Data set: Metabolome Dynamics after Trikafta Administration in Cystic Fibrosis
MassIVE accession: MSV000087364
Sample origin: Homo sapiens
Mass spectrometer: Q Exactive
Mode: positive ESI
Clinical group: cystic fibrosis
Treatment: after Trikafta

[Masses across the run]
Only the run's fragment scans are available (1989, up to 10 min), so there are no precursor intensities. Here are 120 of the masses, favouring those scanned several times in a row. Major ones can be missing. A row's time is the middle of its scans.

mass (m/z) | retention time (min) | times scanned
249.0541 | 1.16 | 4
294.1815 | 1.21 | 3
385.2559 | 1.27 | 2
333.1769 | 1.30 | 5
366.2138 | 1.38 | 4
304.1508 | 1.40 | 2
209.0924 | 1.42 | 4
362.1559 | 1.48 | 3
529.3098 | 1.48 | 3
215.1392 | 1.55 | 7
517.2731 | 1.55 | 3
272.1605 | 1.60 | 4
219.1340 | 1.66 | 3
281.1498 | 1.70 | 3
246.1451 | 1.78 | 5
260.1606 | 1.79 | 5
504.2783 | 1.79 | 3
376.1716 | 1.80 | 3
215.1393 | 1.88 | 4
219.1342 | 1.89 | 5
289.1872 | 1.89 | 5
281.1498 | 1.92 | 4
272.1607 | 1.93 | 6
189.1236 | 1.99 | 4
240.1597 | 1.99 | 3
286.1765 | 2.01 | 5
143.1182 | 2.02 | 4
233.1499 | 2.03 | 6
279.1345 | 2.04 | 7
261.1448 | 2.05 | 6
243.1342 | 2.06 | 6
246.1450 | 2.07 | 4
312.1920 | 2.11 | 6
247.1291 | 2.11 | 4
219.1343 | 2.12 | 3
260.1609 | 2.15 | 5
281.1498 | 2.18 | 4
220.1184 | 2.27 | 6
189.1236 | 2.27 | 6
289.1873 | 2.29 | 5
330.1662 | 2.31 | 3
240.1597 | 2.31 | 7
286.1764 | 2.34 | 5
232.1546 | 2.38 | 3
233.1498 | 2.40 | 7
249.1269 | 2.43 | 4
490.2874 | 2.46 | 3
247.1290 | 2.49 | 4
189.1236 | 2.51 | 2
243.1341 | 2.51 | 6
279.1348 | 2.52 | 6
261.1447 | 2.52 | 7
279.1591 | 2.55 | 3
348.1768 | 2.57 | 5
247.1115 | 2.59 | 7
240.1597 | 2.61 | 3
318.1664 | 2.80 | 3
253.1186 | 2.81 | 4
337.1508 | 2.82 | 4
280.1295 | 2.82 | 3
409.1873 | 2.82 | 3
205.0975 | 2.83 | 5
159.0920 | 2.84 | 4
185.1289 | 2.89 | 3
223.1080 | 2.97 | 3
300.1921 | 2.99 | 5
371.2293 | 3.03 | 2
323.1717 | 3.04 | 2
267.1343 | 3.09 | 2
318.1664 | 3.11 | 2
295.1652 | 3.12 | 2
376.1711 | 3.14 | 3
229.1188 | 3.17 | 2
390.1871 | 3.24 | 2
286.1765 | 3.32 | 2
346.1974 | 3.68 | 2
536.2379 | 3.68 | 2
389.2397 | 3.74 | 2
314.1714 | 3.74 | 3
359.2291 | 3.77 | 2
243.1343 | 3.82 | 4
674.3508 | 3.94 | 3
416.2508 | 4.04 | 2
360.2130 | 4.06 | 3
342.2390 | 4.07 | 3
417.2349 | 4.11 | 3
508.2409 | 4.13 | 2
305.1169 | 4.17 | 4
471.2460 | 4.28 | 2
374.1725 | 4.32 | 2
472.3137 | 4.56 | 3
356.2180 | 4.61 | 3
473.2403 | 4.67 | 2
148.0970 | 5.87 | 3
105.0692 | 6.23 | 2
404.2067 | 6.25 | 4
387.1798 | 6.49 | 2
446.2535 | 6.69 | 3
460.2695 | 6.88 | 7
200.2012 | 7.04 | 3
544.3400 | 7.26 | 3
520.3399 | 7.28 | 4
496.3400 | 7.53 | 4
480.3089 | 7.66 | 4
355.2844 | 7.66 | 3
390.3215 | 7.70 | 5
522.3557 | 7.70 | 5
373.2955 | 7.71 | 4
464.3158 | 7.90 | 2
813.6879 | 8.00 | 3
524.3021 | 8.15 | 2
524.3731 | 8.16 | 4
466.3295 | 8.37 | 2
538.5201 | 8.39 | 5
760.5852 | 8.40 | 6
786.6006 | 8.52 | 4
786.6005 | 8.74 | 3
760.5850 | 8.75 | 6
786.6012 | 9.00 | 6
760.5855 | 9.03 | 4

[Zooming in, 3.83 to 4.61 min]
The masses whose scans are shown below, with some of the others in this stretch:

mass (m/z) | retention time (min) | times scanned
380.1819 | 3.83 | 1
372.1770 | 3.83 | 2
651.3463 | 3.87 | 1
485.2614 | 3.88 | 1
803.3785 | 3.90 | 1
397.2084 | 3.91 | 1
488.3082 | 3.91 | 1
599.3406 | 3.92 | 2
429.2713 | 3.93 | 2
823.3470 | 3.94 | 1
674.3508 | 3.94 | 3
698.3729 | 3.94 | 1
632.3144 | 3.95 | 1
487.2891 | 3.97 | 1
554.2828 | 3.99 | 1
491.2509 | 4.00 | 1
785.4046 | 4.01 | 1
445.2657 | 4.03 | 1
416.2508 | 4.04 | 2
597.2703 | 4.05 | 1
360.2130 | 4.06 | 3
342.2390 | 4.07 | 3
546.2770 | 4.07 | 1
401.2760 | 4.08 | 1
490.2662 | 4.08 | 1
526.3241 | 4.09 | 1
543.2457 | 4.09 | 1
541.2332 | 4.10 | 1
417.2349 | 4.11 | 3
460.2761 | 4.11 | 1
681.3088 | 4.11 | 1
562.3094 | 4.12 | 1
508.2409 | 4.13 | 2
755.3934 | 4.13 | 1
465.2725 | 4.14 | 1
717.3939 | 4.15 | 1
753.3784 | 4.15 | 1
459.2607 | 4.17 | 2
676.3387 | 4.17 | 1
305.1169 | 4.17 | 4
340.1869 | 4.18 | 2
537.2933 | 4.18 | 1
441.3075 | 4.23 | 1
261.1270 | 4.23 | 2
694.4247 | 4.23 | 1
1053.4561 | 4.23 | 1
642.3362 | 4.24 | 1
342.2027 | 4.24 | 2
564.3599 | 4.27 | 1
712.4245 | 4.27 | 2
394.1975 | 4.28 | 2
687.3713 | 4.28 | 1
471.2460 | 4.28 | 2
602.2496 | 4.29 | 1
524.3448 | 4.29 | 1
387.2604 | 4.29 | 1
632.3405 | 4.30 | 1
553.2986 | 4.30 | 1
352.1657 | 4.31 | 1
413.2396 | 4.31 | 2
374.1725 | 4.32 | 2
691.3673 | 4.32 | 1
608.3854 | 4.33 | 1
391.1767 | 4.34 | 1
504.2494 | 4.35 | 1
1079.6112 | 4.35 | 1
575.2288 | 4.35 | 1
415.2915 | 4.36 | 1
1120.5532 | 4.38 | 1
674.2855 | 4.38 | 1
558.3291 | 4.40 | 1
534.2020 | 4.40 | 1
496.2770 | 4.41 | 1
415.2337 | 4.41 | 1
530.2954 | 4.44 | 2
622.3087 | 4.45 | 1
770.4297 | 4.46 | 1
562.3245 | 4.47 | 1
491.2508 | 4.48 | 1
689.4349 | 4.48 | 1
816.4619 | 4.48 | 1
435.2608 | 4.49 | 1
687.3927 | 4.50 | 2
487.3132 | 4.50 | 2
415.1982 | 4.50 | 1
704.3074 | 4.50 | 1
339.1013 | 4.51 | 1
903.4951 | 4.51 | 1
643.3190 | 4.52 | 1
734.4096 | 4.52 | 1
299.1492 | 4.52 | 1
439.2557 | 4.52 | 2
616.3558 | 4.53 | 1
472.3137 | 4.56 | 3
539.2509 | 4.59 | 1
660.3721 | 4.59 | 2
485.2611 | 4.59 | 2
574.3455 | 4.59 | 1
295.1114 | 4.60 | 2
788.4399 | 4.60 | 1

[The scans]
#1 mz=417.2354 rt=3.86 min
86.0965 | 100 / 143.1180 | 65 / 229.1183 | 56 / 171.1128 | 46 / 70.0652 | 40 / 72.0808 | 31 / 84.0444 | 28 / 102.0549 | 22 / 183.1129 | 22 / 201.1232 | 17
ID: Ion C18H33N4O7+, likely [M+H]+ of C18H32N4O7; structure open.
Peak assignments:
  70.0652 C4H8N+
  72.0808 C4H10N+
  84.0444 C4H6NO+
  86.0965 C5H12N+
  102.0549 C4H8NO2+
  143.1180 C7H15N2O+
  171.1128 C8H15N2O2+
  183.1129 C9H15N2O2+
  201.1232 C9H17N2O3+
  229.1183 C10H17N2O4+ (C8H16N2O3 lost)

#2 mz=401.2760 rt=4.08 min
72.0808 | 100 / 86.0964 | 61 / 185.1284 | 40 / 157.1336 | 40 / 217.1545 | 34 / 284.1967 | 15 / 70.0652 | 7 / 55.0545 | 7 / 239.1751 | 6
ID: Ion C19H37N4O5+, likely [M+H]+ of C19H36N4O5; structure open. Class: Polypeptides.
Candidates for C19H36N4O5 [M+H]+, with the chance of each:
  CCC(C)C(NC(=O)C(C)N)C(=O)NC(C(=O)NC(C(=O)O)C(C)C)C(C)C: 0.29
  CC(C)CC(NC(=O)C(C)N)C(=O)NC(C(=O)NC(C(=O)O)C(C)C)C(C)C (in silico): 0.03
  not listed: 0.68
Peak assignments:
  55.0545 C4H7+
  70.0652 C4H8N+
  72.0808 C4H10N+
  86.0964 C5H12N+
  157.1336 C8H17N2O+
  185.1284 C9H17N2O2+
  217.1545 C10H21N2O3+ (C9H16N2O2 lost)
  239.1751 C13H23N2O2+ (C6H14N2O3 lost)
  284.1967 C14H26N3O3+ (C5H11NO2 lost)

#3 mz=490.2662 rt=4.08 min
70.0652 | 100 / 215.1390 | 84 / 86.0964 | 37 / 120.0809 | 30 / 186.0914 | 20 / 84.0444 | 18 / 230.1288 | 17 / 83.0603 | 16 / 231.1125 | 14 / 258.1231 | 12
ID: Ion C24H36N5O6+, likely [M+H]+ of C24H35N5O6; structure open. Class: Polypeptides.
Candidates for C24H35N5O6 [M+H]+, with the chance of each:
  CC(C)C(NC(=O)C1CCCN1C(=O)C(Cc1ccccc1)NC(=O)C(N)CCC(N)=O)C(=O)O (in silico): 0.22
  not listed: 0.78
Peak assignments:
  70.0652 C4H8N+
  83.0603 C4H7N2+
  84.0444 C4H6NO+
  86.0964 C5H12N+
  120.0809 C8H10N+
  186.0914 C12H12NO+
  215.1390 C10H19N2O3+
  230.1288 C13H16N3O+
  231.1125 C13H15N2O2+
  258.1231 C14H16N3O2+

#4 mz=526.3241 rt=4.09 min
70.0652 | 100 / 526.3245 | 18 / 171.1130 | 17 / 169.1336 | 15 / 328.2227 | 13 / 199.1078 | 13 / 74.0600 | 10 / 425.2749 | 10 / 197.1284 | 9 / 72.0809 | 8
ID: Ion C25H44N5O7+, likely [M+H]+ of C25H43N5O7; structure open. Class: Polypeptides.
Peak assignments:
  70.0652 C4H8N+
  72.0809 C4H10N+
  74.0600 C3H8NO+
  169.1336 C9H17N2O+
  171.1130 C8H15N2O2+
  197.1284 C10H17N2O2+
  199.1078 C9H15N2O3+
  328.2227 C16H30N3O4+ (C9H14N2O3 lost)
  425.2749 C21H37N4O5+ (C4H7NO2 lost)
  526.3245 C25H44N5O7+ precursor

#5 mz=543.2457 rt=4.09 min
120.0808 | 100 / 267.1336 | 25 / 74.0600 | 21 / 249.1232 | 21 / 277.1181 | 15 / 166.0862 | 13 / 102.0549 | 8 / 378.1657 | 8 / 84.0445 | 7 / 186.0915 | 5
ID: Ion C27H35N4O8+, likely [M+H]+ of C27H34N4O8; structure open.
Candidates for C27H34N4O8 [M+H]+, with the chance of each:
  CC(O)C(NC(=O)C(CCC(=O)O)NC(=O)C(N)Cc1ccccc1)C(=O)NC(Cc1ccccc1)C(=O)O (in silico): 0.20
  not listed: 0.80
Peak assignments:
  74.0600 C3H8NO+
  84.0445 C4H6NO+
  102.0549 C4H8NO2+
  120.0808 C8H10N+
  166.0862 C9H12NO2+
  186.0915 C12H12NO+
  249.1232 C13H17N2O3+
  267.1336 C13H19N2O4+
  277.1181 C14H17N2O4+
  378.1657 C18H24N3O6+ (C9H11NO2 lost)

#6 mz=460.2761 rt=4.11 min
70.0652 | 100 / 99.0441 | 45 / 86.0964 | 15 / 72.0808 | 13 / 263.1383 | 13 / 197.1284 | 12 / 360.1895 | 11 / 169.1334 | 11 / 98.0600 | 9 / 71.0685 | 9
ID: Ion C20H38N5O7+, likely [M+H]+ of C20H37N5O7; structure open. This scan alone may not settle the call.
Peak assignments:
  70.0652 C4H8N+
  72.0808 C4H10N+
  86.0964 C5H12N+
  98.0600 C5H8NO+
  99.0441 C5H7O2+
  169.1334 C9H17N2O+
  197.1284 C10H17N2O2+
  360.1895 C16H28N2O7+•

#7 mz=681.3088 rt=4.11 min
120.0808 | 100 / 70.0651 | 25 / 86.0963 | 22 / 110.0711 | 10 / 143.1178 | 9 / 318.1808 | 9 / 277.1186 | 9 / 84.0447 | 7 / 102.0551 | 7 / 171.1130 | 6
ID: Fragments with one fitting formula: 171.1130 C8H15N2O2+, 143.1178 C7H15N2O+, 120.0808 C8H10N+, 110.0711 C5H8N3+, 102.0551 C4H8NO2+, 86.0963 C5H12N+, 84.0447 C4H6NO+, 70.0651 C4H8N+. Possible markers: 120.0808 (phenylalanine immonium), 86.0963 (leucine or isoleucine immonium), 70.0651 (proline immonium). Formula: undetermined. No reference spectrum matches.

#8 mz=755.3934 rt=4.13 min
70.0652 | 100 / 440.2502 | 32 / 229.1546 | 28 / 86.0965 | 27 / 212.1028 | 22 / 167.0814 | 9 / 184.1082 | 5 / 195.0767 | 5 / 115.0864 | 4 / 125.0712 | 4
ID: Ion C33H55N8O12+, likely [M+H]+ of C33H54N8O12; structure open.
Peak assignments:
  70.0652 C4H8N+
  86.0965 C5H12N+
  115.0864 C5H11N2O+
  167.0814 C8H11N2O2+
  184.1082 C8H14N3O2+
  195.0767 C9H11N2O3+
  212.1028 C9H14N3O3+
  229.1546 C11H21N2O3+

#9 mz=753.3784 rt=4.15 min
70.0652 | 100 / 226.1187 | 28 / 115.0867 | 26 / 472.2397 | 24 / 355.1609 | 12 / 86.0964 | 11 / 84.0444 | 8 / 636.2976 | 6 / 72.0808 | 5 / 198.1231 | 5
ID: Ion C33H53N8O12+, likely [M+H]+ of C33H52N8O12; structure open. Class: Polypeptides.
Candidates for C33H52N8O12 [M+H]+, with the chance of each:
  CC(C)CC(NC(=O)CNC(=O)C1CCC(=O)N1)C(=O)N1CCCC1C(=O)NC(CCC(N)=O)C(=O)NC(CCC(=O)O)C(=O)NC(C(=O)O)C(C)C (in silico): 0.06
  CCC(C)C(NC(=O)CNC(=O)C1CCC(=O)N1)C(=O)N1CCCC1C(=O)NC(CCC(N)=O)C(=O)NC(CCC(=O)O)C(=O)NC(C(=O)O)C(C)C (in silico): 0.04
  not listed: 0.90
Peak assignments:
  70.0652 C4H8N+
  72.0808 C4H10N+
  84.0444 C4H6NO+
  86.0964 C5H12N+
  115.0867 C5H11N2O+
  198.1231 C9H16N3O2+
  226.1187 C10H16N3O3+
  636.2976 C28H42N7O10+ (C5H11NO2 lost)

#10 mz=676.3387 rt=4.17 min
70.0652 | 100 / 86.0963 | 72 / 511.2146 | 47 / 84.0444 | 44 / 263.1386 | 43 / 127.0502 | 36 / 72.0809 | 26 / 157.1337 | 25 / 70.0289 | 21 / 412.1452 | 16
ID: Fragments with one fitting formula: 157.1337 C8H17N2O+, 127.0502 C5H7N2O2+, 86.0963 C5H12N+, 84.0444 C4H6NO+, 72.0809 C4H10N+, 70.0652 C4H8N+, 70.0289 C3H4NO+. Possible markers: 84.0444 (glutamate or glutamine fragment), 70.0652 (proline immonium). Formula: undetermined. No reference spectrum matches.

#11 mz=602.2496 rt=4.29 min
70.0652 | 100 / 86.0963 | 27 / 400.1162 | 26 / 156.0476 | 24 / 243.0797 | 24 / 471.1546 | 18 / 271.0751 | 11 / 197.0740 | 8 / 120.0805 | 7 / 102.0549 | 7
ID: Fragments with one fitting formula: 120.0805 C8H10N+, 102.0549 C4H8NO2+, 86.0963 C5H12N+, 70.0652 C4H8N+. Possible markers: 86.0963 (leucine or isoleucine immonium), 70.0652 (proline immonium). Formula: undetermined. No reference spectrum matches.

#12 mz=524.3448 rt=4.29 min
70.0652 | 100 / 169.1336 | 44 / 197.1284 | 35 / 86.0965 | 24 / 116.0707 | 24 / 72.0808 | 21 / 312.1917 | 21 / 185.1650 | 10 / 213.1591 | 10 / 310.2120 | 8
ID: [M+H]+ of C26H45N5O6; a weak lead is CC(C)CC(NC(=O)C(N)C(C)C)C(=O)N1CCCC1C(=O)NC(C(=O)N1CCCC1C(=O)O)C(C)C or something close to it. Class: Polypeptides.
Peak assignments:
  70.0652 C4H8N+
  72.0808 C4H10N+
  86.0965 C5H12N+
  116.0707 C5H10NO2+
  169.1336 C9H17N2O+
  185.1650 C10H21N2O+
  197.1284 C10H17N2O2+
  213.1591 C11H21N2O2+
  310.2120 C16H28N3O3+
  312.1917 C15H26N3O4+

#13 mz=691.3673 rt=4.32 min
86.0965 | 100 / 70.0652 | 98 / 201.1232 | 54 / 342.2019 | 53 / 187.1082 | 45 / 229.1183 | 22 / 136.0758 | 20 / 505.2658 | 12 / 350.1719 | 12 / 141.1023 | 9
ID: Ion C33H51N6O10+, likely [M+H]+ of C33H50N6O10; structure open. Class: Polypeptides.
Peak assignments:
  70.0652 C4H8N+
  86.0965 C5H12N+
  136.0758 C8H10NO+
  141.1023 C7H13N2O+
  187.1082 C8H15N2O3+
  201.1232 C9H17N2O3+
  229.1183 C10H17N2O4+
  342.2019 C16H28N3O5+
  350.1719 C17H24N3O5+
  505.2658 C25H37N4O7+ (C8H14N2O3 lost)

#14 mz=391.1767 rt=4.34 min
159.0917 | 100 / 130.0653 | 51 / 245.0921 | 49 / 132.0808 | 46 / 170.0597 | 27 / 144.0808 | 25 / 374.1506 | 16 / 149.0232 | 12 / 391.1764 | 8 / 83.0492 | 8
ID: Tentative: H-trp-trp-oh (C22H22N4O3, [M+H]+), NC(Cc1c[nH]c2ccccc12)C(=O)NC(Cc1c[nH]c2ccccc12)C(=O)O, or a close isomer. Class: Organic acids and derivatives / Carboxylic acids and derivatives.
Peak assignments:
  130.0653 C9H8N+
  132.0808 C9H10N+
  144.0808 C10H10N+
  149.0232 C8H5O3+
  159.0917 C10H11N2+
  170.0597 C11H8NO+
  245.0921 C13H13N2O3+ (C9H10N2 lost)
  374.1506 C22H20N3O3+ (NH3 lost)
  391.1764 C22H23N4O3+ precursor

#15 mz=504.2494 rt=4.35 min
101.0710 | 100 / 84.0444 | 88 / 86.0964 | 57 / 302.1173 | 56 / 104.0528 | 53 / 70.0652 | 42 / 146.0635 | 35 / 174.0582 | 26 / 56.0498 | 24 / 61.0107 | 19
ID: Ion C21H38N5O7S+, likely [M+H]+ of C21H37N5O7S; structure open. Class: Carboxylic acids and derivatives.
Candidates for C21H37N5O7S [M+H]+, with the chance of each:
  CSCCC(NC(C)=O)C(=O)NC(CCC(N)=O)C(=O)NC(C)C(=O)NC(CC(C)C)C(=O)O (in silico): 0.07
  CCC(C)C(NC(=O)C(C)NC(=O)C(CCC(N)=O)NC(=O)C(CCSC)NC(C)=O)C(=O)O (in silico): 0.03
  not listed: 0.90
Peak assignments:
  56.0498 C3H6N+
  61.0107 C2H5S+
  70.0652 C4H8N+
  84.0444 C4H6NO+
  86.0964 C5H12N+
  101.0710 C4H9N2O+
  104.0528 C4H10NS+
  146.0635 C6H12NOS+
  174.0582 C7H12NO2S+
  302.1173 C12H20N3O4S+

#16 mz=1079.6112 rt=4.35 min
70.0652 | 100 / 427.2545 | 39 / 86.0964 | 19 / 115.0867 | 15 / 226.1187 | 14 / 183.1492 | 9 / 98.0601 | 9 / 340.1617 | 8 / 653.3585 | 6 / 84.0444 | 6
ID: Ion formula probably C49H83N12O15+.
Peak assignments:
  70.0652 C4H8N+
  84.0444 C4H6NO+
  86.0964 C5H12N+
  98.0601 C5H8NO+
  115.0867 C5H11N2O+
  183.1492 C10H19N2O+
  226.1187 C10H16N3O3+

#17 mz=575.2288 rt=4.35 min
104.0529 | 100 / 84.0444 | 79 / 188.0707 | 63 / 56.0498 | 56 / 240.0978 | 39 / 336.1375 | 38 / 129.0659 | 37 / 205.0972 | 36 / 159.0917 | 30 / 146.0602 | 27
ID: Ion C26H35N6O7S+, likely [M+H]+ of C26H34N6O7S; structure open. Class: Polypeptides.
Candidates for C26H34N6O7S [M+H]+, with the chance of each:
  CSCCC(NC(=O)C(CCC(N)=O)NC(=O)C1CCC(=O)N1)C(=O)NC(Cc1c[nH]c2ccccc12)C(=O)O (in silico): 0.23
  not listed: 0.77
Peak assignments:
  56.0498 C3H6N+
  84.0444 C4H6NO+
  104.0529 C4H10NS+
  129.0659 C5H9N2O2+
  146.0602 C9H8NO+
  159.0917 C10H11N2+
  188.0707 C11H10NO2+
  205.0972 C11H13N2O2+
  240.0978 C10H14N3O4+

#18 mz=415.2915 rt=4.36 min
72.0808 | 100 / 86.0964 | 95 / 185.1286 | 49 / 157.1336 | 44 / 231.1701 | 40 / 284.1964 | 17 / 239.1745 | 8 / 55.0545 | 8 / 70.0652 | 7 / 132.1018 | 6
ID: Ion C20H39N4O5+, likely [M+H]+ of C20H38N4O5; structure open. Class: Polypeptides.
Candidates for C20H38N4O5 [M+H]+, with the chance of each:
  CCC(C)C(NC(=O)C(NC(=O)C(NC(=O)C(C)N)C(C)CC)C(C)C)C(=O)O (in silico): 0.07
  CCC(C)C(NC(=O)C(C)N)C(=O)NC(C(=O)NC(CC(C)C)C(=O)O)C(C)C (in silico): 0.03
  not listed: 0.90
Peak assignments:
  55.0545 C4H7+
  70.0652 C4H8N+
  72.0808 C4H10N+
  86.0964 C5H12N+
  132.1018 C6H14NO2+
  157.1336 C8H17N2O+
  185.1286 C9H17N2O2+
  231.1701 C11H23N2O3+ (C9H16N2O2 lost)
  239.1745 C13H23N2O2+ (C7H16N2O3 lost)
  284.1964 C14H26N3O3+ (C6H13NO2 lost)

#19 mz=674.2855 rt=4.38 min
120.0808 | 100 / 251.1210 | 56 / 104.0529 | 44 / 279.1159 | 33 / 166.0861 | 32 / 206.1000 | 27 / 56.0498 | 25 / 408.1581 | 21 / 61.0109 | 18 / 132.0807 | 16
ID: Ion C32H44N5O9S+, likely [M+H]+ of C32H43N5O9S; structure open. Class: Carboxylic acids and derivatives.
Candidates for C32H43N5O9S [M+H]+, with the chance of each:
  CSCCC(N)C(=O)NC(Cc1ccccc1)C(=O)NC(CCC(=O)O)C(=O)NC(C(=O)NC(Cc1ccccc1)C(=O)O)C(C)O (in silico): 0.21
  not listed: 0.79
Peak assignments:
  56.0498 C3H6N+
  61.0109 C2H5S+
  104.0529 C4H10NS+
  120.0808 C8H10N+
  132.0807 C9H10N+
  166.0861 C9H12NO2+
  206.1000 C12H16NS+
  251.1210 C13H19N2OS+
  408.1581 C19H26N3O5S+

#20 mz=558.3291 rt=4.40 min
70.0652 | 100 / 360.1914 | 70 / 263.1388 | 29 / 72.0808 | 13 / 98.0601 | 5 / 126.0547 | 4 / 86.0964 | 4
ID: [M+H]+ of C29H43N5O6; probably CC(C)C(N)C(=O)NC(C(=O)N1CCCC1C(=O)N1CCCC1C(=O)NC(Cc1ccccc1)C(=O)O)C(C)C or a near isomer. Class: Polypeptides.
Peak assignments:
  70.0652 C4H8N+
  72.0808 C4H10N+
  86.0964 C5H12N+
  98.0601 C5H8NO+
  126.0547 C6H8NO2+
  263.1388 C14H19N2O3+
  360.1914 C19H26N3O4+ (C10H18N2O2 lost)

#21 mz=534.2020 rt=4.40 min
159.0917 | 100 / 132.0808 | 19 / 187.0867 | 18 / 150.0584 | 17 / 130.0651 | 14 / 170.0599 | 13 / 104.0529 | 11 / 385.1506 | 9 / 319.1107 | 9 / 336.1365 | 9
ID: Ion C24H32N5O7S+, likely [M+H]+ of C24H31N5O7S; structure open.
Candidates for C24H31N5O7S [M+H]+, with the chance of each:
  CSCCC(NC(=O)C(Cc1c[nH]c2ccccc12)NC(=O)C(CO)NC(=O)C1CCC(=O)N1)C(=O)O (in silico): 0.20
  not listed: 0.80
Peak assignments:
  104.0529 C4H10NS+
  130.0651 C9H8N+
  132.0808 C9H10N+
  150.0584 C5H12NO2S+
  159.0917 C10H11N2+
  187.0867 C11H11N2O+
  319.1107 C16H19N2O3S+
  336.1365 C16H22N3O3S+ (C8H10N2O4 lost)
  385.1506 C19H21N4O5+ (C5H11NO2S lost)

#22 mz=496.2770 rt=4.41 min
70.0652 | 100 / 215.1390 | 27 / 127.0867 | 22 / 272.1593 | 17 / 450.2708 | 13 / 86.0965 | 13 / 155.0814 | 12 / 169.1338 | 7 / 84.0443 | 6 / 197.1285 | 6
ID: Ion C23H38N5O7+, likely [M+H]+ of C23H37N5O7; structure open. Class: Polypeptides.
Peak assignments:
  70.0652 C4H8N+
  84.0443 C4H6NO+
  86.0965 C5H12N+
  127.0867 C6H11N2O+
  155.0814 C7H11N2O2+
  169.1338 C9H17N2O+
  197.1285 C10H17N2O2+
  215.1390 C10H19N2O3+
  450.2708 C22H36N5O5+ (CH2O2 lost)

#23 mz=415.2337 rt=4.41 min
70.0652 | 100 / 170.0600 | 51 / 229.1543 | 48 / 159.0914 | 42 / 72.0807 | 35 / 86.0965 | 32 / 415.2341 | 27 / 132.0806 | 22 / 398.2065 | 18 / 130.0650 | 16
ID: Ion C22H31N4O4+, likely [M+H]+ of C22H30N4O4; structure open.
Candidates for C22H30N4O4 [M+H]+, with the chance of each:
  CCC(C)C(NC(=O)C1CCCN1C(=O)C(N)Cc1c[nH]c2ccccc12)C(=O)O: 0.49
  CC(C)CC(NC(=O)C1CCCN1C(=O)C(N)Cc1c[nH]c2ccccc12)C(=O)O: 0.05
  not listed: 0.46
Peak assignments:
  70.0652 C4H8N+
  72.0807 C4H10N+
  86.0965 C5H12N+
  130.0650 C9H8N+
  132.0806 C9H10N+
  159.0914 C10H11N2+
  170.0600 C11H8NO+
  229.1543 C11H21N2O3+ (C11H10N2O lost)
  398.2065 C22H28N3O4+ (NH3 lost)
  415.2341 C22H31N4O4+ precursor

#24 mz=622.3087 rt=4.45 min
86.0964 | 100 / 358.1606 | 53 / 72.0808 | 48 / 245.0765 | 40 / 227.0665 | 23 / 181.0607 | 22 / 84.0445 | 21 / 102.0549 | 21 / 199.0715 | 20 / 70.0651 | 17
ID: Ion C29H44N5O10+, likely [M+H]+ of C29H43N5O10; structure open.
Candidates for C29H43N5O10 [M+H]+, with the chance of each:
  CC(C)CC(NC(=O)C(CC(=O)O)NC(=O)C(N)CCC(=O)O)C(=O)NC(C(=O)NC(Cc1ccccc1)C(=O)O)C(C)C (in silico): 0.15
  CCC(C)C(NC(=O)C(CC(=O)O)NC(=O)C(N)CCC(=O)O)C(=O)NC(C(=O)NC(Cc1ccccc1)C(=O)O)C(C)C (in silico): 0.06
  not listed: 0.79
Peak assignments:
  70.0651 C4H8N+
  72.0808 C4H10N+
  84.0445 C4H6NO+
  86.0964 C5H12N+
  102.0549 C4H8NO2+
  181.0607 C8H9N2O3+
  199.0715 C8H11N2O4+
  227.0665 C9H11N2O5+
  245.0765 C9H13N2O6+
  358.1606 C15H24N3O7+

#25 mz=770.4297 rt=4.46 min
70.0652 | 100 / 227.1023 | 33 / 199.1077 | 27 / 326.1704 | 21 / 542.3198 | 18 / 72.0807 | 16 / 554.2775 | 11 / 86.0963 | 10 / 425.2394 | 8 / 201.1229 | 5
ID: Ion C35H60N7O12+, likely [M+H]+ of C35H59N7O12; structure open.
Peak assignments:
  70.0652 C4H8N+
  72.0807 C4H10N+
  86.0963 C5H12N+
  199.1077 C9H15N2O3+
  201.1229 C9H17N2O3+
  227.1023 C10H15N2O4+
  326.1704 C15H24N3O5+
  542.3198 C25H44N5O8+
  554.2775 C20H40N7O11+

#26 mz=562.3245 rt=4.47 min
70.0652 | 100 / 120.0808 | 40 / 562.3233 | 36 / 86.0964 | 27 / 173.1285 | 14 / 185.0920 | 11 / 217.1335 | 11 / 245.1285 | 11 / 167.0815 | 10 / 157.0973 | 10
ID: Ion C28H44N5O7+, likely [M+H]+ of C28H43N5O7; structure open. Class: Polypeptides.
Candidates for C28H43N5O7 [M+H]+, with the chance of each:
  CCC(C)C(NC(=O)C(CO)NC(=O)C1CCCN1C(=O)C(N)Cc1ccccc1)C(=O)NC(C(=O)O)C(C)C (in silico): 0.19
  not listed: 0.81
Peak assignments:
  70.0652 C4H8N+
  86.0964 C5H12N+
  120.0808 C8H10N+
  157.0973 C7H13N2O2+
  167.0815 C8H11N2O2+
  173.1285 C8H17N2O2+
  185.0920 C8H13N2O3+
  217.1335 C13H17N2O+
  245.1285 C14H17N2O2+
  562.3233 C28H44N5O7+ precursor

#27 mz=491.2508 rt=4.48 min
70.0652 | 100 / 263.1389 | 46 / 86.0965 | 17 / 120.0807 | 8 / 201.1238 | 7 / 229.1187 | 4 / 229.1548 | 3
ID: Composition C24H35N4O7+; not identified further.
Peak assignments:
  70.0652 C4H8N+
  86.0965 C5H12N+
  120.0807 C8H10N+
  201.1238 C9H17N2O3+
  263.1389 C14H19N2O3+

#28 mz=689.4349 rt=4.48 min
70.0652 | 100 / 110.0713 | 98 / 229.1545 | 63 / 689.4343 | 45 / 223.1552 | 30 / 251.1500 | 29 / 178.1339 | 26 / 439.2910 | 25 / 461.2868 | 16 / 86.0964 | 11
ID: Ion formula probably C34H57N8O7+. This spectrum alone may not be enough to confirm it.
Candidates for C34H56N8O7 [M+H]+, with the chance of each:
  CC(C)CC(N)C(=O)NC(Cc1cnc[nH]1)C(=O)NC(CC(C)C)C(=O)N1CCCC1C(=O)NC(CC(C)C)C(=O)N1CCCC1C(=O)O: 0.34
  not listed: 0.66
Peak assignments:
  70.0652 C4H8N+
  86.0964 C5H12N+
  110.0713 C5H8N3+
  178.1339 C10H16N3+
  223.1552 C11H19N4O+
  229.1545 C11H21N2O3+
  439.2910 C22H39N4O5+
  461.2868 C23H37N6O4+
  689.4343 C34H57N8O7+ precursor

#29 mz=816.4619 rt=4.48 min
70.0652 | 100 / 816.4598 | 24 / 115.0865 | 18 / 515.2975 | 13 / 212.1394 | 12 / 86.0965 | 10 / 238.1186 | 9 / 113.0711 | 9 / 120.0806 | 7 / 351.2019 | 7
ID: Ion C39H62N9O10+, likely [M+H]+ of C39H61N9O10; structure open. Class: Carboxylic acids and derivatives.
Peak assignments:
  70.0652 C4H8N+
  86.0965 C5H12N+
  113.0711 C5H9N2O+
  115.0865 C5H11N2O+
  120.0806 C8H10N+
  212.1394 C10H18N3O2+
  238.1186 C11H16N3O3+
  816.4598 C39H62N9O10+ precursor

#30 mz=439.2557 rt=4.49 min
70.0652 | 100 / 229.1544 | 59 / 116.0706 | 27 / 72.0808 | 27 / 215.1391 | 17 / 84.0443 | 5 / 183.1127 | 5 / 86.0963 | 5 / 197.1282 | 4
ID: Ion C21H35N4O6+, likely [M+H]+ of C21H34N4O6; structure open.
Peak assignments:
  70.0652 C4H8N+
  72.0808 C4H10N+
  84.0443 C4H6NO+
  86.0963 C5H12N+
  116.0706 C5H10NO2+
  183.1127 C9H15N2O2+
  197.1282 C10H17N2O2+
  215.1391 C10H19N2O3+
  229.1544 C11H21N2O3+

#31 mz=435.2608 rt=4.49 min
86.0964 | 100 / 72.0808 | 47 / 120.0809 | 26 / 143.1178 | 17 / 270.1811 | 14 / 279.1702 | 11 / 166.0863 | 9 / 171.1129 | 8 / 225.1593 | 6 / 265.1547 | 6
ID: Ion C22H35N4O5+, likely [M+H]+ of C22H34N4O5; structure open. Class: Polypeptides.
Candidates for C22H34N4O5 [M+H]+, with the chance of each:
  CC(C)CC(NC(=O)CNC(=O)C(N)C(C)C)C(=O)NC(Cc1ccccc1)C(=O)O (in silico): 0.14
  not listed: 0.86
Peak assignments:
  72.0808 C4H10N+
  86.0964 C5H12N+
  120.0809 C8H10N+
  143.1178 C7H15N2O+
  166.0863 C9H12NO2+
  171.1129 C8H15N2O2+
  225.1593 C12H21N2O2+
  265.1547 C14H21N2O3+ (C8H14N2O2 lost)
  270.1811 C13H24N3O3+ (C9H11NO2 lost)
  279.1702 C15H23N2O3+ (C7H12N2O2 lost)

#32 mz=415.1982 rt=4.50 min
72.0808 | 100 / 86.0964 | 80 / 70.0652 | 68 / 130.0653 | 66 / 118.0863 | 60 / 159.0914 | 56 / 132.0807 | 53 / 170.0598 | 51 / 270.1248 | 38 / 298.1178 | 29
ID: Ion C21H27N4O5+, likely [M+H]+ of C21H26N4O5; structure open. Class: Carboxylic acids and derivatives.
Candidates for C21H26N4O5 [M+H]+, with the chance of each:
  CC(C)C(NC(=O)C(Cc1c[nH]c2ccccc12)NC(=O)C1CCC(=O)N1)C(=O)O (in silico): 0.17
  not listed: 0.83
Peak assignments:
  70.0652 C4H8N+
  72.0808 C4H10N+
  86.0964 C5H12N+
  118.0863 C5H12NO2+
  130.0653 C9H8N+
  132.0807 C9H10N+
  159.0914 C10H11N2+
  170.0598 C11H8NO+
  298.1178 C16H16N3O3+ (C5H11NO2 lost)

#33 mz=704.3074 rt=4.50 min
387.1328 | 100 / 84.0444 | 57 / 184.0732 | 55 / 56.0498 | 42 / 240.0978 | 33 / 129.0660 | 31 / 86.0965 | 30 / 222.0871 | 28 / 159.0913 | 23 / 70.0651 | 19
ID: Fragments with one fitting formula: 159.0913 C10H11N2+, 129.0660 C5H9N2O2+, 86.0965 C5H12N+, 84.0444 C4H6NO+, 70.0651 C4H8N+, 56.0498 C3H6N+. Possible markers: 159.0913 (tryptophan immonium), 84.0444 (glutamate or glutamine fragment), 70.0651 (proline immonium). Formula: undetermined. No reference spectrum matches.

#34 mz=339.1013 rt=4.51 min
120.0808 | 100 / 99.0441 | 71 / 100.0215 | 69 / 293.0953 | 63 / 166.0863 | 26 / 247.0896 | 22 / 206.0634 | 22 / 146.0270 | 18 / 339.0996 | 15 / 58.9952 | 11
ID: Ion C15H19N2O5S+, likely [M+H]+ of C15H18N2O5S; structure open. Class: Carboxylic acids and derivatives.
Candidates for C15H18N2O5S [M+H]+, with the chance of each:
  CC1(C(=O)O)NC(C(=O)NC(Cc2ccccc2)C(=O)O)CS1 (in silico): 0.18
  CC1(C(=O)NC(Cc2ccccc2)C(=O)O)NC(C(=O)O)CS1 (in silico): 0.03
  not listed: 0.79
Peak assignments:
  58.9952 C2H3S+
  99.0441 C5H7O2+
  100.0215 C4H6NS+
  120.0808 C8H10N+
  146.0270 C5H8NO2S+ (C10H11NO3 lost)
  166.0863 C9H12NO2+ (C6H7NO3S lost)
  206.0634 C11H12NOS+ (C4H7NO4 lost)
  247.0896 C13H15N2OS+ (C2H4O4 lost)
  293.0953 C14H17N2O3S+ (CH2O2 lost)
  339.0996 C15H19N2O5S+ precursor

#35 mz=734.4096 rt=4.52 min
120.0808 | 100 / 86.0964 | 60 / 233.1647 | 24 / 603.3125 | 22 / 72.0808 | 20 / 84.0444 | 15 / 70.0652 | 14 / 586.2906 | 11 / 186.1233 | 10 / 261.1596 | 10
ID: Ion formula probably C35H56N7O10+.
Peak assignments:
  70.0652 C4H8N+
  72.0808 C4H10N+
  84.0444 C4H6NO+
  86.0964 C5H12N+
  120.0808 C8H10N+
  186.1233 C8H16N3O2+
  233.1647 C14H21N2O+
  261.1596 C15H21N2O2+
  603.3125 C29H43N6O8+ (C6H13NO2 lost)

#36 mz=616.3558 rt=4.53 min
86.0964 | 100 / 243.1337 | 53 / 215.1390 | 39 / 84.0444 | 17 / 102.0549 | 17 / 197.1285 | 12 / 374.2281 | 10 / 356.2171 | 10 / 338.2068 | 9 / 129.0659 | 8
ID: Ion C28H50N5O10+, likely [M+H]+ of C28H49N5O10; structure open.
Peak assignments:
  84.0444 C4H6NO+
  86.0964 C5H12N+
  102.0549 C4H8NO2+
  129.0659 C5H9N2O2+
  197.1285 C10H17N2O2+
  215.1390 C10H19N2O3+
  243.1337 C11H19N2O4+
  338.2068 C17H28N3O4+
  356.2171 C17H30N3O5+
  374.2281 C17H32N3O6+

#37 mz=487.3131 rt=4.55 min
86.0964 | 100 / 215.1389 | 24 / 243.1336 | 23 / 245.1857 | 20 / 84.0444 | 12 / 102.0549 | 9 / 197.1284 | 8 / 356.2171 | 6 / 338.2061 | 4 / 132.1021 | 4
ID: Ion C23H43N4O7+, likely [M+H]+ of C23H42N4O7; structure open.
Candidates for C23H42N4O7 [M+H]+, with the chance of each:
  CCC(C)C(N)C(=O)NC(CCC(=O)O)C(=O)NC(C(=O)NC(CC(C)C)C(=O)O)C(C)CC (in silico): 0.06
  CCC(C)C(N)C(=O)NC(CCC(=O)O)C(=O)NC(C(=O)NC(C(=O)O)C(C)CC)C(C)CC (in silico): 0.05
  not listed: 0.89
Peak assignments:
  84.0444 C4H6NO+
  86.0964 C5H12N+
  102.0549 C4H8NO2+
  197.1284 C10H17N2O2+
  215.1389 C10H19N2O3+
  243.1336 C11H19N2O4+
  245.1857 C12H25N2O3+
  338.2061 C17H28N3O4+ (C6H15NO3 lost)
  356.2171 C17H30N3O5+ (C6H13NO2 lost)

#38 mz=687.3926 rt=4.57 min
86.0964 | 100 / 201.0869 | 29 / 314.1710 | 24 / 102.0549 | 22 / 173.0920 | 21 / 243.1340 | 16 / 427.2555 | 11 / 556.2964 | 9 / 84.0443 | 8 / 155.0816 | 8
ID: Ion C31H55N6O11+, likely [M+H]+ of C31H54N6O11; structure open. Class: Carboxylic acids and derivatives.
Peak assignments:
  84.0443 C4H6NO+
  86.0964 C5H12N+
  102.0549 C4H8NO2+
  155.0816 C7H11N2O2+
  173.0920 C7H13N2O3+
  201.0869 C8H13N2O4+
  243.1340 C11H19N2O4+
  314.1710 C14H24N3O5+
  556.2964 C25H42N5O9+ (C6H13NO2 lost)

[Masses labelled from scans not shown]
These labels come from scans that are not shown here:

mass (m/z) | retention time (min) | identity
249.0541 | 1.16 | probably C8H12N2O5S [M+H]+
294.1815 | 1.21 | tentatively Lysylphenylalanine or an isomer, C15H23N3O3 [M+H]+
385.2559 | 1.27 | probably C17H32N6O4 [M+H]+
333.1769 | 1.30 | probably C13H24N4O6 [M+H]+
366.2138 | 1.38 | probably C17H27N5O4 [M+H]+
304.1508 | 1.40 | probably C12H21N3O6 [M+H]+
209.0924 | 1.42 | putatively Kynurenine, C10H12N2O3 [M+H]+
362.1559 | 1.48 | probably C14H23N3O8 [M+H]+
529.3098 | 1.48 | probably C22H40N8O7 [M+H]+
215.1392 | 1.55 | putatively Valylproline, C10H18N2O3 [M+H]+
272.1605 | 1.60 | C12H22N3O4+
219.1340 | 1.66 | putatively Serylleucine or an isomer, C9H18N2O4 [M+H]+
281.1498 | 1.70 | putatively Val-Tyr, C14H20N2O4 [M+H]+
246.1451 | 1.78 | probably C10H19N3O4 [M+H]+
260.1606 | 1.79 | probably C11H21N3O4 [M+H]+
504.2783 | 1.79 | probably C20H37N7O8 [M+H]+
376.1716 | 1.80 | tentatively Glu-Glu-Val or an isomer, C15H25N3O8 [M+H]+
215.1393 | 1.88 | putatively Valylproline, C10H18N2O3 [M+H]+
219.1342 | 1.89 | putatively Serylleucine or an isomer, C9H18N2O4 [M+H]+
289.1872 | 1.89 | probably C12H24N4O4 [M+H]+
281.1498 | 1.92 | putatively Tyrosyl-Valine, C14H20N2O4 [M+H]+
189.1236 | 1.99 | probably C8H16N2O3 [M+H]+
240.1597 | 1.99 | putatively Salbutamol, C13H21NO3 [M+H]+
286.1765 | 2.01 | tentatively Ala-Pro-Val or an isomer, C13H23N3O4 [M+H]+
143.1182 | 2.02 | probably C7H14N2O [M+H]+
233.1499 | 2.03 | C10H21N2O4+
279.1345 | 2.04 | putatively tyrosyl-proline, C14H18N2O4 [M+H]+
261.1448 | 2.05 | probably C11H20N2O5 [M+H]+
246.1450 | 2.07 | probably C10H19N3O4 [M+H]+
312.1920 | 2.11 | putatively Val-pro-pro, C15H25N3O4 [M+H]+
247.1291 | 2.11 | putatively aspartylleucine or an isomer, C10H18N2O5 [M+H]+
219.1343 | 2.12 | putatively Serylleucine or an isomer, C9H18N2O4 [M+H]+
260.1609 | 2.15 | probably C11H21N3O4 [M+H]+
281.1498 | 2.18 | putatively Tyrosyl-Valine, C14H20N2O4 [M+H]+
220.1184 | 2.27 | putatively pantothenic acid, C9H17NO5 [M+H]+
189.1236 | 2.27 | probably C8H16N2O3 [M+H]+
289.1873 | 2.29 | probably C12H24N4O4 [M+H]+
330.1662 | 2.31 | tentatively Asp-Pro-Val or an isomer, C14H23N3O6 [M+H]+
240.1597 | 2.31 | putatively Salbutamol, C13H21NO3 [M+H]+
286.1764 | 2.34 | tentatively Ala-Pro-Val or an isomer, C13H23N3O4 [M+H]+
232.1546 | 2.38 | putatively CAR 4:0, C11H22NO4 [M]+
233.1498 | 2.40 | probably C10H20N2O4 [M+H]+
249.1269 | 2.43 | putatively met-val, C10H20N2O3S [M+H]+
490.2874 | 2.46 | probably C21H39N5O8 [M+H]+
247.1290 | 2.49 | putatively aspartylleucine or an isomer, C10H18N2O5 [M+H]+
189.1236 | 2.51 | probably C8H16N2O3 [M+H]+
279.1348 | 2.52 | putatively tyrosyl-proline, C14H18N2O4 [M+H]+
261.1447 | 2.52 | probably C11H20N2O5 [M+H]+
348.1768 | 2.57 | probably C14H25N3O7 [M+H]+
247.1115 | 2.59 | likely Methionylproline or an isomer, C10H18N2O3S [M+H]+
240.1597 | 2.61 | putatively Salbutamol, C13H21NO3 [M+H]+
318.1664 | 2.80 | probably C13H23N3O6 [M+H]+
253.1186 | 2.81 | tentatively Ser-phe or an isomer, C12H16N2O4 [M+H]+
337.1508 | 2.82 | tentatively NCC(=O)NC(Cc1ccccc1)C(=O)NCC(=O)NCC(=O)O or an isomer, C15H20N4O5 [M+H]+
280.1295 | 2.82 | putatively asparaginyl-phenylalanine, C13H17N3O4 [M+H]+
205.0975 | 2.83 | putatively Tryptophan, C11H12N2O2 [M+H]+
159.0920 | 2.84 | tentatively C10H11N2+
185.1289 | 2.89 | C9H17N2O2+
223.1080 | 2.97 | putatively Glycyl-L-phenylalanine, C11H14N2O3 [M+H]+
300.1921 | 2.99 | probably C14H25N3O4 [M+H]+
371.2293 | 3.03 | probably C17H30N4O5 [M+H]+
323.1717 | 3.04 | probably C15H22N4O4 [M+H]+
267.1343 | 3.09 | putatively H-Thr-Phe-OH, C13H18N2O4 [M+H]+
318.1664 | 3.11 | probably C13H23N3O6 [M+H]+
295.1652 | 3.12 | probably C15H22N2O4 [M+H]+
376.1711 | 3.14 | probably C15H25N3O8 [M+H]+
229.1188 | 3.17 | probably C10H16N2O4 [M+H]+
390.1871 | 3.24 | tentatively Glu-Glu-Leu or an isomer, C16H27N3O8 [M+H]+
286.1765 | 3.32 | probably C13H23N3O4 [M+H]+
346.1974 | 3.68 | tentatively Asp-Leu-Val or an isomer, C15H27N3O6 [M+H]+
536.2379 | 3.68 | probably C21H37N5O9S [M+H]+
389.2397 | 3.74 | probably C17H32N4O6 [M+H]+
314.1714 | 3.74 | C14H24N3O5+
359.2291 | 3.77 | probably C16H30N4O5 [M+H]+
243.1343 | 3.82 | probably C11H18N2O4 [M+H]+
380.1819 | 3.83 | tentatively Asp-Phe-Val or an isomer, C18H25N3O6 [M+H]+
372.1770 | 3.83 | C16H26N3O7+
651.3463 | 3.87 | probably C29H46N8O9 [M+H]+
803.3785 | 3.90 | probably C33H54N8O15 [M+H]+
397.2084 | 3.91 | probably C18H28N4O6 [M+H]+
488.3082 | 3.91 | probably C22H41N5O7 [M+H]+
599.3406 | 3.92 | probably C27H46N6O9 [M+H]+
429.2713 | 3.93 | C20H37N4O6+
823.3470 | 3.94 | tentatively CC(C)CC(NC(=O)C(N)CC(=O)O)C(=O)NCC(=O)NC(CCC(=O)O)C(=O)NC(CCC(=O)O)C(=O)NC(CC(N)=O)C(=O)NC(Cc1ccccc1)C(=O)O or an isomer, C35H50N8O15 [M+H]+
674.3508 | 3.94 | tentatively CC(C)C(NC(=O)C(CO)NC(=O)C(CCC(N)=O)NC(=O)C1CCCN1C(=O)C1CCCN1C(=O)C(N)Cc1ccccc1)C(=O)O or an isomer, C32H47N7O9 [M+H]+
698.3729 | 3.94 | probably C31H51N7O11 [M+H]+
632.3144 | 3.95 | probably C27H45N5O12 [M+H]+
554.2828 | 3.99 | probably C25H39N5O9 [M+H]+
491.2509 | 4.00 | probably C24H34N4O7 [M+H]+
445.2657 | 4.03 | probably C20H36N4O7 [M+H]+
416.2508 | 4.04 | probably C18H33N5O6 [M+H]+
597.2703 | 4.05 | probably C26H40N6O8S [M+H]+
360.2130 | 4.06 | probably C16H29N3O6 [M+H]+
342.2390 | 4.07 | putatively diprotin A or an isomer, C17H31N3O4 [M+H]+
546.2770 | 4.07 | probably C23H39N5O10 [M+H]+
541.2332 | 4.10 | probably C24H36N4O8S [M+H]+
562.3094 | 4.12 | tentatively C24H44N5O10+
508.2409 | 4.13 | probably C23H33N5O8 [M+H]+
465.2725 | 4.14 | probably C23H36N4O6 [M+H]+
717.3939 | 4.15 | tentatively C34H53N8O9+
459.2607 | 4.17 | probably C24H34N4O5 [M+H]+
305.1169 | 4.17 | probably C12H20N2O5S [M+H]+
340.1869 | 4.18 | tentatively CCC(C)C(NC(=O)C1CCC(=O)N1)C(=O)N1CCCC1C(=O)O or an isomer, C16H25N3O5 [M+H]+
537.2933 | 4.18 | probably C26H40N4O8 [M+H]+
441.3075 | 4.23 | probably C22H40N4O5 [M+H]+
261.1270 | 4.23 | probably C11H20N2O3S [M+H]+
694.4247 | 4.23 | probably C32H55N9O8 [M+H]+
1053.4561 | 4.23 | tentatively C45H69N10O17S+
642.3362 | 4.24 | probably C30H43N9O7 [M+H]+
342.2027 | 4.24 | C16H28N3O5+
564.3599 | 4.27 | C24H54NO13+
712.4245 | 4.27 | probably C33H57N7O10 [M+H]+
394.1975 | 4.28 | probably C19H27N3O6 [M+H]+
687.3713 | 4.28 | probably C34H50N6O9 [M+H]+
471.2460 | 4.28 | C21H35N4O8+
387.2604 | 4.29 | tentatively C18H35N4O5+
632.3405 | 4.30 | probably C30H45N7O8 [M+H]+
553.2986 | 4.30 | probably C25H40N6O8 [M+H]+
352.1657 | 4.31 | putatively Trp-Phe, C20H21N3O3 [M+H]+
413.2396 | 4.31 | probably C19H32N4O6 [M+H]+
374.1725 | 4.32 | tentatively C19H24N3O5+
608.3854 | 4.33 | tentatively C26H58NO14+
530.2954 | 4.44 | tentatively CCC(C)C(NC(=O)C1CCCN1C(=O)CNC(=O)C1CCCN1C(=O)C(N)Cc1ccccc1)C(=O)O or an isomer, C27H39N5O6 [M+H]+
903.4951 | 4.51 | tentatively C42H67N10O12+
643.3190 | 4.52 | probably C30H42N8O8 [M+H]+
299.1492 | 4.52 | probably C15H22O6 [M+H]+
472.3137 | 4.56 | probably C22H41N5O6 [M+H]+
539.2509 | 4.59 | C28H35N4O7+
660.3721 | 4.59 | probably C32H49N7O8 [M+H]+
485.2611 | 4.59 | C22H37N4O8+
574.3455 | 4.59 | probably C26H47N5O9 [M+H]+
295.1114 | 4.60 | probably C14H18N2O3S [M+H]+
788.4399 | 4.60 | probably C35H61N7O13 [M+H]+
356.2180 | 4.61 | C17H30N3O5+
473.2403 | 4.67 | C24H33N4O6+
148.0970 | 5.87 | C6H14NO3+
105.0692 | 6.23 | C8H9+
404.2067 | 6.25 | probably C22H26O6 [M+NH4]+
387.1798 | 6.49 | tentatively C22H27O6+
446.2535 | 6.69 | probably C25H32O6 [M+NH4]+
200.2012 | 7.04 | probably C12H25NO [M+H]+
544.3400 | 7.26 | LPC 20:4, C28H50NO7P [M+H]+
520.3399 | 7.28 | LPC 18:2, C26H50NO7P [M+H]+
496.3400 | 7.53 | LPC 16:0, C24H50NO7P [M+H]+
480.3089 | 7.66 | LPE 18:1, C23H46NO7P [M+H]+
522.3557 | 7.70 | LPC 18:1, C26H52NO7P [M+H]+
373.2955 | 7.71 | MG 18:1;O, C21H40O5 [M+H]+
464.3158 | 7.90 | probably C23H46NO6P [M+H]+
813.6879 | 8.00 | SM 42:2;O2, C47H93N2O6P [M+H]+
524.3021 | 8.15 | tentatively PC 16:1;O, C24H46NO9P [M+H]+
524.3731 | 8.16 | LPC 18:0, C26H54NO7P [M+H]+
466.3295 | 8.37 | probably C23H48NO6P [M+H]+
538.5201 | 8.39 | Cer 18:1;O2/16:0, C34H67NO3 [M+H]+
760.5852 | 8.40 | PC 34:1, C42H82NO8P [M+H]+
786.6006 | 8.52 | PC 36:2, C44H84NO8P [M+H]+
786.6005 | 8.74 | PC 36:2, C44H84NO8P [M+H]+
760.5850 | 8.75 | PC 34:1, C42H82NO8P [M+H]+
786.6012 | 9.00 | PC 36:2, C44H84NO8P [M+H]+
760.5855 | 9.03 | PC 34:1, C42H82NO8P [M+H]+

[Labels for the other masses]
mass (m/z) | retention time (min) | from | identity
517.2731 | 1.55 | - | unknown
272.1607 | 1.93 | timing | probably [M+H-NH3]+ of the molecule that gives 289.1872 (C12H24N4O4)
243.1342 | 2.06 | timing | probably [M+H-H2O]+ of the molecule that gives 261.1448 (C11H20N2O5)
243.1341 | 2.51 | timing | probably [M+H-H2O]+ of the molecule that gives 261.1447 (C11H20N2O5)
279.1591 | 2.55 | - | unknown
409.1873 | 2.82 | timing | probably [2M+H]+ of the molecule that gives 205.0975 (putatively Tryptophan)
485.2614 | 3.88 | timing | probably [2M+H]+ of the molecule that gives 243.1343 (C11H18N2O4)
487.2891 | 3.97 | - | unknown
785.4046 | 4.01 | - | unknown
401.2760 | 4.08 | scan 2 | probably C19H36N4O5 [M+H]+
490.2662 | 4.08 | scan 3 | probably C24H35N5O6 [M+H]+
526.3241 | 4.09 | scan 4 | probably C25H43N5O7 [M+H]+
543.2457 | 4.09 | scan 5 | probably C27H34N4O8 [M+H]+
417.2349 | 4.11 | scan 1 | probably C18H32N4O7 [M+H]+
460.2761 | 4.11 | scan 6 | probably C20H37N5O7 [M+H]+
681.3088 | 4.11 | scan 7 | unknown
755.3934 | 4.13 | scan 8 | probably C33H54N8O12 [M+H]+
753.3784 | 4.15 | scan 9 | probably C33H52N8O12 [M+H]+
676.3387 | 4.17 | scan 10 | unknown
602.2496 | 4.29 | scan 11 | unknown
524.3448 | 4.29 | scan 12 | tentatively CC(C)CC(NC(=O)C(N)C(C)C)C(=O)N1CCCC1C(=O)NC(C(=O)N1CCCC1C(=O)O)C(C)C or an isomer, C26H45N5O6 [M+H]+
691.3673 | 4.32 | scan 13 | probably C33H50N6O10 [M+H]+
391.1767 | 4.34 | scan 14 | tentatively H-trp-trp-oh or an isomer, C22H22N4O3 [M+H]+
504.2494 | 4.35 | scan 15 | probably C21H37N5O7S [M+H]+
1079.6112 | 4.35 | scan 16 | tentatively C49H83N12O15+
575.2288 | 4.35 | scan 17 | probably C26H34N6O7S [M+H]+
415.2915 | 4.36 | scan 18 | probably C20H38N4O5 [M+H]+
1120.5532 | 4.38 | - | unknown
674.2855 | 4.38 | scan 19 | probably C32H43N5O9S [M+H]+
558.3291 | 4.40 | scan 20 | likely CC(C)C(N)C(=O)NC(C(=O)N1CCCC1C(=O)N1CCCC1C(=O)NC(Cc1ccccc1)C(=O)O)C(C)C or an isomer, C29H43N5O6 [M+H]+
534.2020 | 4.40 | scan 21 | probably C24H31N5O7S [M+H]+
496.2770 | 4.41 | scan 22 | probably C23H37N5O7 [M+H]+
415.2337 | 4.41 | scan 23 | probably C22H30N4O4 [M+H]+
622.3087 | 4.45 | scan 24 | probably C29H43N5O10 [M+H]+
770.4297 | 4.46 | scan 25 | probably C35H59N7O12 [M+H]+
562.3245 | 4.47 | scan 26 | probably C28H43N5O7 [M+H]+
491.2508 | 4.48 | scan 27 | C24H35N4O7+
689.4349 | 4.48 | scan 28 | tentatively C34H57N8O7+
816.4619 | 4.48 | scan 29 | probably C39H61N9O10 [M+H]+
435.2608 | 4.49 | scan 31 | probably C22H34N4O5 [M+H]+
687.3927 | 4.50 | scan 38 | probably C31H54N6O11 [M+H]+
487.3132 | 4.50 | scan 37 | probably C23H42N4O7 [M+H]+
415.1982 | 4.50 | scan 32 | probably C21H26N4O5 [M+H]+
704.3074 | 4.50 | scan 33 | unknown
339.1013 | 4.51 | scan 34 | probably C15H18N2O5S [M+H]+
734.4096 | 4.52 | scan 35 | tentatively C35H56N7O10+
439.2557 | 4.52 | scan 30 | probably C21H34N4O6 [M+H]+
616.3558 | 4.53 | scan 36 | probably C28H49N5O10 [M+H]+
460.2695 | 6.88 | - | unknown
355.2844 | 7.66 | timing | probably [M+H-H2O]+ of the molecule that gives 373.2955 (MG 18:1;O)
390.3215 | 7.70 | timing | probably [M+NH4]+ of the molecule that gives 373.2955 (MG 18:1;O)

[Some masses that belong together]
- At 1.89 min, 2 masses probably come from one molecule, C12H24N4O4: 289.1872 [M+H]+ and 272.1607 [M+H-NH3]+.
- At 2.05 min, 2 masses probably come from one molecule, C11H20N2O5: 261.1448 [M+H]+ and 243.1342 [M+H-H2O]+.
- At 2.52 min, 2 masses probably come from one molecule, C11H20N2O5: 261.1447 [M+H]+ and 243.1341 [M+H-H2O]+.
- At 2.83 min, 2 masses probably come from one molecule, putatively Tryptophan (C11H12N2O2): 205.0975 [M+H]+ and 409.1873 [2M+H]+.
- At 3.82 min, 2 masses probably come from one molecule, C11H18N2O4: 243.1343 [M+H]+ and 485.2614 [2M+H]+.
- At 7.71 min, 3 masses probably come from one molecule, MG 18:1;O (C21H40O5): 373.2955 [M+H]+, 390.3215 [M+NH4]+ and 355.2844 [M+H-H2O]+.